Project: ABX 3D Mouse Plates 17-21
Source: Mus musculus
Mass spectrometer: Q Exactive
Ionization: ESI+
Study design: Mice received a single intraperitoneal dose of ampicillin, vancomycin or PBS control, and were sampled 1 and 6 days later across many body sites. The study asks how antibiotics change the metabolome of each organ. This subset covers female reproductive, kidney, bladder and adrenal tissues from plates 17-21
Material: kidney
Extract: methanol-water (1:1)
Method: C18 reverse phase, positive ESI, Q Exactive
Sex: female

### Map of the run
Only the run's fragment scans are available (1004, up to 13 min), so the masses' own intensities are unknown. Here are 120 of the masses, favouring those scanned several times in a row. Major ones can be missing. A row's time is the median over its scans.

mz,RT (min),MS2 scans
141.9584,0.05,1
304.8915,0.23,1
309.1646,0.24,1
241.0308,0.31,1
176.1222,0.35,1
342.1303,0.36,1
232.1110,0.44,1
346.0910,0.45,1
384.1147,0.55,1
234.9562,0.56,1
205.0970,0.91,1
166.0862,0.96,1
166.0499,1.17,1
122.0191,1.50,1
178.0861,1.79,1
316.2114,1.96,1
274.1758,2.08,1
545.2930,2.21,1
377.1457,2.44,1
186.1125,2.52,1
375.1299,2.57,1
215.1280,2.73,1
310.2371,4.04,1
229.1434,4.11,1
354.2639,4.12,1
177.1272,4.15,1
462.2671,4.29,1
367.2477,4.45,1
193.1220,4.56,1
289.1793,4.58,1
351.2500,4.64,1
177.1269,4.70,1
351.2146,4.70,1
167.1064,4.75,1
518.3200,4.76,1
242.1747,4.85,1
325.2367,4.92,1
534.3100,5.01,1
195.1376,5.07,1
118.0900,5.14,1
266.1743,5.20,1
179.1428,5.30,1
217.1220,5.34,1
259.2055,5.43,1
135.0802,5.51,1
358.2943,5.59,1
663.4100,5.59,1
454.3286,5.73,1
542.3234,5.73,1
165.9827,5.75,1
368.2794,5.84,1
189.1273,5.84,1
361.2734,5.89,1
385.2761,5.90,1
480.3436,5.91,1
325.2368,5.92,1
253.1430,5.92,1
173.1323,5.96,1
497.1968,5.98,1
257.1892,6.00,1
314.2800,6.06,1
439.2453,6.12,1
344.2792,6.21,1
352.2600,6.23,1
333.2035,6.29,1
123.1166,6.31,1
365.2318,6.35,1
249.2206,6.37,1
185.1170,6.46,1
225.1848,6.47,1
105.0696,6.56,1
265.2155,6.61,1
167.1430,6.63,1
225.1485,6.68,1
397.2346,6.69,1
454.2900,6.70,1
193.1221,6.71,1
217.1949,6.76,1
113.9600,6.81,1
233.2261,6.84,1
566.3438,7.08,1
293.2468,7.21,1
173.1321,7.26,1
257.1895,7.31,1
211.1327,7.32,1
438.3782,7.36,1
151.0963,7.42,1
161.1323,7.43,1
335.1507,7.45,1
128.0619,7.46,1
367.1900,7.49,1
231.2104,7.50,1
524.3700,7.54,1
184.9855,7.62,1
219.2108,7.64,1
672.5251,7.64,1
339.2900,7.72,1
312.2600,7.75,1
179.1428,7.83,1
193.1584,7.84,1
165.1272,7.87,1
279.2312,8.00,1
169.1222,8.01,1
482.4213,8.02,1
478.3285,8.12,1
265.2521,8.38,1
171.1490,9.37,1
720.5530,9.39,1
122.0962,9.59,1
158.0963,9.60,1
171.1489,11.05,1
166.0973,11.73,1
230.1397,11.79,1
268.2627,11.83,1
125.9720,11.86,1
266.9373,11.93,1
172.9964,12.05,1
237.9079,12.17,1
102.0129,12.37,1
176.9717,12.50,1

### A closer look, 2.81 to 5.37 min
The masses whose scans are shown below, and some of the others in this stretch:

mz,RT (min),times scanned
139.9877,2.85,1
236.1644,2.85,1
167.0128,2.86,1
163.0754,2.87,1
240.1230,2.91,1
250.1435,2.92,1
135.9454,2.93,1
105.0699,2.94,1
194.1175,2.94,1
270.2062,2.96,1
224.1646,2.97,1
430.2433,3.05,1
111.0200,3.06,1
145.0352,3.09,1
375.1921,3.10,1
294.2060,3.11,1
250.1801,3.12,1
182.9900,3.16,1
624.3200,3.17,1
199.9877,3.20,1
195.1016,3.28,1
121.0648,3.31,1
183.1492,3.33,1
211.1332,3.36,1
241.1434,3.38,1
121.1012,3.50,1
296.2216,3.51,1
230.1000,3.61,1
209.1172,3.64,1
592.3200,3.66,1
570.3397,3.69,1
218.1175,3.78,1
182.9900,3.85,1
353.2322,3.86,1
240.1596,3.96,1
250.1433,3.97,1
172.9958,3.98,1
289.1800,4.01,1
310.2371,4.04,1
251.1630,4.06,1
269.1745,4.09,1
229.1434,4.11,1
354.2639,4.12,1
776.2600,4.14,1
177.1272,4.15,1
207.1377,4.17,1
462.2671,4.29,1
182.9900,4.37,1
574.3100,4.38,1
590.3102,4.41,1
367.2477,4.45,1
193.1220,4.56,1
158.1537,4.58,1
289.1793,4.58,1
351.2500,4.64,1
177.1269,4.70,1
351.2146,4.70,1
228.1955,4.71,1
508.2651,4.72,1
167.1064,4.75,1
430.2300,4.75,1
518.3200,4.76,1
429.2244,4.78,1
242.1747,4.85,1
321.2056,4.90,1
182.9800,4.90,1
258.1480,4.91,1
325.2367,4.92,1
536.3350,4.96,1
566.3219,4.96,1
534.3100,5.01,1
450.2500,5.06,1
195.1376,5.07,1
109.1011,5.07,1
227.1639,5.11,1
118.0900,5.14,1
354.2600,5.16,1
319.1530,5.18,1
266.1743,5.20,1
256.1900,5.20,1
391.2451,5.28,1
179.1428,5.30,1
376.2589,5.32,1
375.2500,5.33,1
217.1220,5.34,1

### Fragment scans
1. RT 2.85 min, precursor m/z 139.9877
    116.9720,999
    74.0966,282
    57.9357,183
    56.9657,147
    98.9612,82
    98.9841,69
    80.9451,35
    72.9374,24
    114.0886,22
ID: Likely inorganic or metal-containing ion. Estimated probability 0.80.

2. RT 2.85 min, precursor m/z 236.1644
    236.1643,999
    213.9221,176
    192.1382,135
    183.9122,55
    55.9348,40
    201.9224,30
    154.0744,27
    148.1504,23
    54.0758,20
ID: Tentative composition C14H22NO2+. This scan alone may not settle the call.

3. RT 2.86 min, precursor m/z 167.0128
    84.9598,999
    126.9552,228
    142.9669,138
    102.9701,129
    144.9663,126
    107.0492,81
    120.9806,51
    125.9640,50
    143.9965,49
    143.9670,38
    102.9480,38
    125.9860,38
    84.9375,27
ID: Likely inorganic or metal-containing ion. Estimated probability 0.80.

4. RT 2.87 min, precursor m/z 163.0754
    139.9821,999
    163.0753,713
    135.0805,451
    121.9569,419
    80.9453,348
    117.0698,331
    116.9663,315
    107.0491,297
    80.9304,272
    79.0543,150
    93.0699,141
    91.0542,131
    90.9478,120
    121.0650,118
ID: Composition C10H11O2+; not identified further. This scan alone may not settle the call.

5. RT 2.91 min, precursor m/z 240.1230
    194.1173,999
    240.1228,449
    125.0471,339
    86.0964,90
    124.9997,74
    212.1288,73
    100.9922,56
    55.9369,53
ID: Ion C12H18NO4+, likely [M+H]+ of C12H17NO4; structure open. Estimated probability 0.96.
Peaks:
  86.0964 C5H12N+
  125.0471 C6H7NO2+•
  194.1173 C11H16NO2+ loss of CH2O2
  212.1288 C11H18NO3+ loss of CO
  240.1228 precursor
Possible structures for C12H17NO4 [M+H]+ (probability):
  CC(C)CC(Nc1ccc(O)c(O)c1)C(=O)O (in silico) (16%)
  something else (84%)

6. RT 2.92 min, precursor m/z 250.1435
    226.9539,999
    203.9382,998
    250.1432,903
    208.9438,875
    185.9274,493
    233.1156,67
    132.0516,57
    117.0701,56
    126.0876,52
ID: Tentative composition C14H20NO3+. This ion alone may not settle the call. Much of the strong signal is not assigned to this ion.

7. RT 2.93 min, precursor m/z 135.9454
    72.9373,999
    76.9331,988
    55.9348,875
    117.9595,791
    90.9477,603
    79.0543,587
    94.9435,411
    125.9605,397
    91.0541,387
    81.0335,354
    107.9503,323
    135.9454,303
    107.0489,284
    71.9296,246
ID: Likely inorganic or metal-containing ion. Estimated probability 0.80.

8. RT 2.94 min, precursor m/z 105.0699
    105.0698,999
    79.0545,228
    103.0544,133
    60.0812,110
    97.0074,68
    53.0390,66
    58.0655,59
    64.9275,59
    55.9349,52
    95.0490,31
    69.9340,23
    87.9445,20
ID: Composition C8H9+; not identified further.

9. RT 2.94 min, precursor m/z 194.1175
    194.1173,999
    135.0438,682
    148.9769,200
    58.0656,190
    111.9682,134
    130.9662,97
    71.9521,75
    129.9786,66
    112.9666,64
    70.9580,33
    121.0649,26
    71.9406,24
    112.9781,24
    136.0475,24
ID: [M]+ of C11H16NO2; best candidate, uncertain: (4-carboxyphenyl)methyl-trimethylazanium, C[N+](C)(C)Cc1ccc(C(=O)O)cc1. Estimated probability 0.52.
Peaks:
  58.0656 C3H8N+
  135.0438 C8H7O2+ loss of C3H9N
  194.1173 precursor
Possible structures for C11H16NO2 [M]+ (probability):
  (4-carboxyphenyl)methyl-trimethylazanium, C[N+](C)(C)Cc1ccc(C(=O)O)cc1 (52%)
  something else (48%)

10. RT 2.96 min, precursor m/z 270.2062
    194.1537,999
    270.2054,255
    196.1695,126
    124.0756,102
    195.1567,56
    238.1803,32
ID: Tentative composition C15H28NO3+. Estimated probability 0.56.
Peaks:
  124.0756 C7H10NO+
  194.1537 C12H20NO+ loss of C3H8O2
  196.1695 C12H22NO+ loss of C3H6O2
  270.2054 precursor

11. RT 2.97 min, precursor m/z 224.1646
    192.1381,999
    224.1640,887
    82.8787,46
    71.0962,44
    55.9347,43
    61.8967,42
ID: Tentative composition C13H22NO2+. Estimated probability 0.88.
Peaks:
  192.1381 C12H18NO+ loss of CH4O
  224.1640 precursor
Possible structures for C13H21NO2 [M+H]+ (probability):
  methyl 1-piperidin-3-ylbicyclo[2.1.1]hexane-5-carboxylate, COC(=O)C1C2CCC1(C1CCCNC1)C2 (6%)
  4-(6-methoxyhexylamino)phenol, COCCCCCCNc1ccc(O)cc1 (4%)
  something else (90%)

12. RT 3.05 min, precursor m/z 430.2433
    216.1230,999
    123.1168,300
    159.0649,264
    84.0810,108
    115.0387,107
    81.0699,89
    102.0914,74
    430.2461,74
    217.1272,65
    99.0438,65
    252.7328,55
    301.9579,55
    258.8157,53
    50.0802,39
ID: [M+H]+ of C21H35NO8, probably COC(=O)CCC(=O)OCCN1C(C)(C)CC(OC(=O)CCC(=O)OC)CC1(C)C. Estimated probability 0.77.
Peaks:
  81.0699 C6H9+
  84.0810 C5H10N+ tetrahydropyridinium (piperidine type)
  99.0438 C5H7O2+
  102.0914 C5H12NO+
  115.0387 C5H7O3+
  123.1168 C9H15+
  159.0649 C7H11O4+
  216.1230 C10H18NO4+
  430.2461 precursor
Possible structures for C21H35NO8 [M+H]+ (probability):
  COC(=O)CCC(=O)OCCN1C(C)(C)CC(OC(=O)CCC(=O)OC)CC1(C)C (77%)
  something else (23%)

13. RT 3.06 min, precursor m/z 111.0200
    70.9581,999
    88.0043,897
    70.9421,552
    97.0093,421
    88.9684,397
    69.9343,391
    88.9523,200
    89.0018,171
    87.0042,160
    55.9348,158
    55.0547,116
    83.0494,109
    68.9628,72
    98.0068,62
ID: Likely inorganic or metal-containing ion. This scan alone may not settle the call. Estimated probability 0.78.

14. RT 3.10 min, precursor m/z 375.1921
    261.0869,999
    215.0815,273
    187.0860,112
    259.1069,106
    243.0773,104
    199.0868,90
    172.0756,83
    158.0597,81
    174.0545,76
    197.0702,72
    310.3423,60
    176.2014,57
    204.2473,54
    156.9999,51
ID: Candidate ion formulas, none certain: C20H27N2O5+ 0.15.

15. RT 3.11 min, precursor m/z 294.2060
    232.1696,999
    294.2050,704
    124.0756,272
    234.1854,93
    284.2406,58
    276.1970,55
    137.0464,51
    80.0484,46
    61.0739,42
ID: Ion C17H28NO3+, likely [M+H]+ of C17H27NO3; structure open. Estimated probability 0.73.
Peaks:
  124.0756 C7H10NO+
  232.1696 C15H22NO+ loss of C2H6O2
  234.1854 C15H24NO+ loss of C2H4O2
  294.2050 precursor

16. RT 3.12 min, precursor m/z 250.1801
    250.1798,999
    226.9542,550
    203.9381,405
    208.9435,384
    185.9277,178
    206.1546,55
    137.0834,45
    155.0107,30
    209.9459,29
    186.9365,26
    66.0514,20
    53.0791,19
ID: Likely inorganic or metal-containing ion. Estimated probability 0.80.

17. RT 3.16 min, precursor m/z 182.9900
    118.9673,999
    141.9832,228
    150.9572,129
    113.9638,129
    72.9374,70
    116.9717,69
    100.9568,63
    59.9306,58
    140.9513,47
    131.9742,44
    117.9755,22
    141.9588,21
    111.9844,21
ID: Likely inorganic or metal-containing ion. Estimated probability 0.80.

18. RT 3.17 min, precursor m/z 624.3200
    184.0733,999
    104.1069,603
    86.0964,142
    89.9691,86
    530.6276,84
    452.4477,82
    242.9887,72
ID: By mass alone: 104.1069 C5H14NO+, 86.0964 C5H12N+. Often a marker: 104.1069 (choline); isomers are possible.

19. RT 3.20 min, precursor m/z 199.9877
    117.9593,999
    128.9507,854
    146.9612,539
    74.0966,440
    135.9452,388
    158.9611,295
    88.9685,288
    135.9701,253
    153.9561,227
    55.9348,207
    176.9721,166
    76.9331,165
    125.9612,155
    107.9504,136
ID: Likely inorganic or metal-containing ion. Estimated probability 0.80.

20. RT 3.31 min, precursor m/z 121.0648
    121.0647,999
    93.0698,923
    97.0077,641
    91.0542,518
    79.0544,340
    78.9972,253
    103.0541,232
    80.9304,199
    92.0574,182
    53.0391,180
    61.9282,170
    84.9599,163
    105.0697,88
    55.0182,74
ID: Composition C8H9O+; not identified further. Estimated probability 0.99.
Peaks:
  53.0391 C4H5+ loss of C4H4O
  55.0182 C3H3O+ loss of C5H6
  79.0544 C6H7+ loss of C2H2O
  91.0542 C7H7+ loss of CH2O
  93.0698 C7H9+ loss of CO
  103.0541 C8H7+ loss of H2O
  121.0647 precursor

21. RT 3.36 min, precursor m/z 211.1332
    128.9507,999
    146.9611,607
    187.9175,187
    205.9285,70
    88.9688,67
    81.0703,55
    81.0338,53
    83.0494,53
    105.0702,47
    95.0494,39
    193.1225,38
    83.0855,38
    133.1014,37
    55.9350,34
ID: Tentative composition C12H19O3+. Much of the strong signal is not assigned to this ion.

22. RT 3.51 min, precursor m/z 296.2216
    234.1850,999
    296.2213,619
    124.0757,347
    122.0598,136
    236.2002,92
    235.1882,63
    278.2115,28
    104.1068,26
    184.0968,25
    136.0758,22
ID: Tentative composition C17H30NO3+. Estimated probability 0.83.
Peaks:
  122.0598 C7H8NO+
  124.0757 C7H10NO+
  234.1850 C15H24NO+ loss of C2H6O2
  236.2002 C15H26NO+ loss of C2H4O2
  296.2213 precursor

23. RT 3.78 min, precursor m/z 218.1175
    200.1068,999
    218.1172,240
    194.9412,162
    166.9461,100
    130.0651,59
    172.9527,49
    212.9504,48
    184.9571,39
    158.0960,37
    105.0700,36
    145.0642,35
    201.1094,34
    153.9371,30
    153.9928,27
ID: Ion C13H16NO2+, likely [M+H]+ of C13H15NO2; structure open. Estimated probability 0.96.
Peaks:
  130.0651 C9H8N+ loss of C4H8O2
  200.1068 C13H14NO+ loss of H2O
  218.1172 precursor
Possible structures for C13H15NO2 [M+H]+ (probability):
  4-(1H-indol-3-yl)-3-methylbutanoic acid, CC(CC(=O)O)Cc1c[nH]c2ccccc12 (46%)
  3-hydroxy-5-(1H-indol-3-yl)pentan-2-one, CC(=O)C(O)CCc1c[nH]c2ccccc12 (12%)
  CCC(=O)C(O)Cc1c[nH]c2ccccc12 (in silico) (4%)
  1-hydroxy-1-(1H-indol-3-yl)-3-methylbutan-2-one, CC(C)C(=O)C(O)c1c[nH]c2ccccc12 (3%)
  something else (35%)

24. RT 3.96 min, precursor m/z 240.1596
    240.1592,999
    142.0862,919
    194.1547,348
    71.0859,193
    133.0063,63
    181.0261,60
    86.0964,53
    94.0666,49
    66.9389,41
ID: Ion C13H22NO3+, likely [M+H]+ of C13H21NO3; structure open. Estimated probability 0.71.
Peaks:
  71.0859 C5H11+
  86.0964 C5H12N+
  142.0862 C7H12NO2+ loss of C6H10O
  194.1547 C12H20NO+ loss of CH2O2
  240.1592 precursor

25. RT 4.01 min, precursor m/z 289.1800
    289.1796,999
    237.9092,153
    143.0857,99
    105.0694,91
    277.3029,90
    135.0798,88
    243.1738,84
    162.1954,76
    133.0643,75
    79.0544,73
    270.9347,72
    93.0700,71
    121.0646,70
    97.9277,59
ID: Tentative composition C18H25O3+. Estimated probability 0.76.
Peaks:
  79.0544 C6H7+
  93.0700 C7H9+
  105.0694 C8H9+
  121.0646 C8H9O+
  133.0643 C9H9O+
  135.0798 C9H11O+
  143.0857 C11H11+
  243.1738 C17H23O+ loss of CH2O2
  289.1796 precursor

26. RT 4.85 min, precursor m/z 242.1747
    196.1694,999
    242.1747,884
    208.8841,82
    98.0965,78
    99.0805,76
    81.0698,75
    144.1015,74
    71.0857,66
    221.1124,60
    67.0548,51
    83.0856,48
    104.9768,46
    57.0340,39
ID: Ion C13H24NO3+, likely [M+H]+ of C13H23NO3; structure open. Estimated probability 0.98.
Peaks:
  67.0548 C5H7+
  71.0857 C5H11+
  81.0698 C6H9+
  83.0856 C6H11+
  98.0965 C6H12N+
  99.0805 C6H11O+
  144.1015 C7H14NO2+ loss of C6H10O
  196.1694 C12H22NO+ loss of CH2O2
  242.1747 precursor

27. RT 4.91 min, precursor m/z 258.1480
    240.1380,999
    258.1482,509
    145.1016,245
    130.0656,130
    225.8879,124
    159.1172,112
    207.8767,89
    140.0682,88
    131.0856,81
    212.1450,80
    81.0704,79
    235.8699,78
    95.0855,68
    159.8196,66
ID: Composition C16H20NO2+; not identified further. Estimated probability 0.99.
Peaks:
  81.0704 C6H9+
  95.0855 C7H11+
  130.0656 C9H8N+
  131.0856 C10H11+
  145.1016 C11H13+
  159.1172 C12H15+ loss of C4H5NO2
  240.1380 C16H18NO+ loss of H2O
  258.1482 precursor

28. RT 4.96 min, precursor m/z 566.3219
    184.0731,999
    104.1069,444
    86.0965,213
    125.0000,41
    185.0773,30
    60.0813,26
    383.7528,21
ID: Composition C28H50NNaO7P+; not identified further. Estimated probability 0.98.
Peaks:
  86.0965 C5H12N+
  104.1069 C5H14NO+

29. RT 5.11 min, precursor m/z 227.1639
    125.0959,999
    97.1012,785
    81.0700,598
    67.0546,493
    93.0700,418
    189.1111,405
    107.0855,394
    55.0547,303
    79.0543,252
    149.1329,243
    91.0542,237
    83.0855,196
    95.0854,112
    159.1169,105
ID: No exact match. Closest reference: Dodecanedioic acid, O=C(O)CCCCCCCCCCC(=O)O ([M+H-H2O]+ 213.1485), shifted by +14.0157 (+CH2). Ion formula C13H23O3+. Treat the relationship as a lead only.
Peaks:
  55.0547 C4H7+
  67.0546 C5H7+
  79.0543 C6H7+
  81.0700 C6H9+
  83.0855 C6H11+
  91.0542 C7H7+
  93.0700 C7H9+
  95.0854 C7H11+
  97.1012 C7H13+
  107.0855 C8H11+
  125.0959 C8H13O+
  149.1329 C11H17+ loss of C2H6O3
  159.1169 C12H15+

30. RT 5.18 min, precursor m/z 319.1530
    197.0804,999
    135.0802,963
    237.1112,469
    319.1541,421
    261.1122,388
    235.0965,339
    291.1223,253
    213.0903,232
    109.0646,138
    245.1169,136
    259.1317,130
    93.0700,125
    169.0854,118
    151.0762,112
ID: Ion C18H23O5+, likely [M+H]+ of C18H22O5; structure open. Estimated probability 0.74.
Peaks:
  93.0700 C7H9+
  109.0646 C7H9O+
  135.0802 C9H11O+
  169.0854 C9H13O3+
  197.0804 C10H13O4+
  213.0903 C14H13O2+
  235.0965 C13H15O4+ loss of C5H8O
  237.1112 C13H17O4+ loss of C5H6O
  245.1169 C15H17O3+ loss of C3H6O2
  259.1317 C16H19O3+ loss of C2H4O2
  261.1122 C15H17O4+ loss of C3H6O
  291.1223 C16H19O5+ loss of C2H4
  319.1541 precursor

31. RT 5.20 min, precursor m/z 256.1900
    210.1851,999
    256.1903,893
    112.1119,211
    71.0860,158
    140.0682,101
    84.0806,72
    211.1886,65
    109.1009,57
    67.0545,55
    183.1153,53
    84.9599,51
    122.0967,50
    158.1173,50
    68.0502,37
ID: Ion C14H26NO3+, likely [M+H]+ of C14H25NO3; structure open. Estimated probability 0.80.
Peaks:
  67.0545 C5H7+
  71.0860 C5H11+
  84.0806 C5H10N+
  109.1009 C8H13+
  112.1119 C7H14N+
  122.0967 C8H12N+
  158.1173 C8H16NO2+ loss of C6H10O
  210.1851 C13H24NO+ loss of CH2O2
  256.1903 precursor

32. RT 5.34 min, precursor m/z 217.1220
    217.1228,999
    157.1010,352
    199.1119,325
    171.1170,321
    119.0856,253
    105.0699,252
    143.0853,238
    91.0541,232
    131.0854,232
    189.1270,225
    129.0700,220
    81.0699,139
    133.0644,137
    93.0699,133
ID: Composition C14H17O2+; not identified further. Estimated probability 1.00.
Peaks:
  81.0699 C6H9+
  91.0541 C7H7+
  93.0699 C7H9+
  105.0699 C8H9+
  119.0856 C9H11+ loss of C5H6O2
  129.0700 C10H9+ loss of C4H8O2
  131.0854 C10H11+ loss of C4H6O2
  133.0644 C9H9O+ loss of C5H8O
  143.0853 C11H11+ loss of C3H6O2
  157.1010 C12H13+ loss of C2H4O2
  171.1170 C13H15+ loss of CH2O2
  189.1270 C13H17O+ loss of CO
  199.1119 C14H15O+ loss of H2O
  217.1228 precursor

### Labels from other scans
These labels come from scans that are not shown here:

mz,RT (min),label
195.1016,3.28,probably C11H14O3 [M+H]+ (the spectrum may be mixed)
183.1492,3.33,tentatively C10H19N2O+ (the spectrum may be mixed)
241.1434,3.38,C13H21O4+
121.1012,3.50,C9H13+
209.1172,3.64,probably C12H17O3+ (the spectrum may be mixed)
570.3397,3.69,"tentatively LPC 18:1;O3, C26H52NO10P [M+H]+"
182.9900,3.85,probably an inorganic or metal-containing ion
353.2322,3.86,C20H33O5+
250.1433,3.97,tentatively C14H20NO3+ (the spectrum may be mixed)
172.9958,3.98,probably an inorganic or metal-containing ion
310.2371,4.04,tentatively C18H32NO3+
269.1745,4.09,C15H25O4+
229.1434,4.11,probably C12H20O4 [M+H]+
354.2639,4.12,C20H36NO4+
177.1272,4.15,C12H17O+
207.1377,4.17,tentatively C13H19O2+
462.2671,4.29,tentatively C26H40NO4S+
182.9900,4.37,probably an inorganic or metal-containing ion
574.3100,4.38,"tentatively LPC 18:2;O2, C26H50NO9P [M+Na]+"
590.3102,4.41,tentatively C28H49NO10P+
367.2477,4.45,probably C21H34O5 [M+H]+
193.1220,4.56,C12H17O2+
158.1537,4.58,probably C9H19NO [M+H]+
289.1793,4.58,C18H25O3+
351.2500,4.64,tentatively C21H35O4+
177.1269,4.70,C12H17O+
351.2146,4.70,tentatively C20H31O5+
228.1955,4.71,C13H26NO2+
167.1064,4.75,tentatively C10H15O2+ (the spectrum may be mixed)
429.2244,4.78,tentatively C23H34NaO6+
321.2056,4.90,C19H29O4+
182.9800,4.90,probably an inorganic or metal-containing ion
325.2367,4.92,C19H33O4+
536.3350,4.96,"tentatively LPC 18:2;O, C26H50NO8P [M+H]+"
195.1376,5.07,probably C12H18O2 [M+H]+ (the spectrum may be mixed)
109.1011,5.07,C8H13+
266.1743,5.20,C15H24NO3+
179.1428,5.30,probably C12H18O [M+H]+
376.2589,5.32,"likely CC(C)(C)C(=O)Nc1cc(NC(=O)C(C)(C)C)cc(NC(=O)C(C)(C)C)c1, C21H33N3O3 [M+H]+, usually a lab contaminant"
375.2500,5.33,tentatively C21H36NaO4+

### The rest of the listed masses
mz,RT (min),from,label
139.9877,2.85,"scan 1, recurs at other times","probably an inorganic or metal-containing ion (perhaps background, or a peak's tail)"
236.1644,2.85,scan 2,tentatively C14H22NO2+
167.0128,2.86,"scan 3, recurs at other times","probably an inorganic or metal-containing ion (perhaps background, or a peak's tail)"
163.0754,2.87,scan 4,probably C10H11O2+
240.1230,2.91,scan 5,probably C12H17NO4 [M+H]+
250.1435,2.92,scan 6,tentatively C14H20NO3+ (the spectrum may be mixed)
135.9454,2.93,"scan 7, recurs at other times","probably an inorganic or metal-containing ion (perhaps background, or a peak's tail)"
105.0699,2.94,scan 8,probably C8H9+
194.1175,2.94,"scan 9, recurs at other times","tentatively (4-carboxyphenyl)methyl-trimethylazanium, C11H16NO2 [M]+, usually a lab contaminant (perhaps background, or a peak's tail)"
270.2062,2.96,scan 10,tentatively C15H28NO3+
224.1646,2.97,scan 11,tentatively C13H22NO2+
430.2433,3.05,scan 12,"likely COC(=O)CCC(=O)OCCN1C(C)(C)CC(OC(=O)CCC(=O)OC)CC1(C)C, C21H35NO8 [M+H]+, usually a lab contaminant"
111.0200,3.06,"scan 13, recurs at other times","probably an inorganic or metal-containing ion (perhaps background, or a peak's tail)"
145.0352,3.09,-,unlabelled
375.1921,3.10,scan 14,unlabelled
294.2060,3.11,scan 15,probably C17H27NO3 [M+H]+
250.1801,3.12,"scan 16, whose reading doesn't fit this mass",unlabelled
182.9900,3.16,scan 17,probably an inorganic or metal-containing ion
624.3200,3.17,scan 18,unlabelled
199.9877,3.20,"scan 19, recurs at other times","probably an inorganic or metal-containing ion (perhaps background, or a peak's tail)"
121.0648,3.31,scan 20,C8H9O+
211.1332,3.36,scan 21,tentatively C12H19O3+ (the spectrum may be mixed)
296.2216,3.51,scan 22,tentatively C17H30NO3+
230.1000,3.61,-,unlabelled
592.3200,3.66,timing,probably [M+Na]+ of the molecule that gives 570.3397 (tentatively LPC 18:1;O3)
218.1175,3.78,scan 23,probably C13H15NO2 [M+H]+
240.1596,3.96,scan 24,probably C13H21NO3 [M+H]+
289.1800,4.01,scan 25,tentatively C18H25O3+
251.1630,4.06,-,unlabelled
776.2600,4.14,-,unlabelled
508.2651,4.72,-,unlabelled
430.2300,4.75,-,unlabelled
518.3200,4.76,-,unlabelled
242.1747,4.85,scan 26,probably C13H23NO3 [M+H]+
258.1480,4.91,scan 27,C16H20NO2+
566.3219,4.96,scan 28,C28H50NNaO7P+
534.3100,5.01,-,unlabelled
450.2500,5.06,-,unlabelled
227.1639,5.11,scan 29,C13H23O3+
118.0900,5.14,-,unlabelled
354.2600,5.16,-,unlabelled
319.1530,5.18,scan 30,probably C18H22O5 [M+H]+
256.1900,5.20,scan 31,probably C14H25NO3 [M+H]+
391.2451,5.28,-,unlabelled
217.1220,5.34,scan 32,C14H17O2+

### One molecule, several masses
- At 3.69 min, 2 masses probably come from one molecule, tentatively LPC 18:1;O3 (C26H52NO10P): 570.3397 [M+H]+ and 592.3200 [M+Na]+.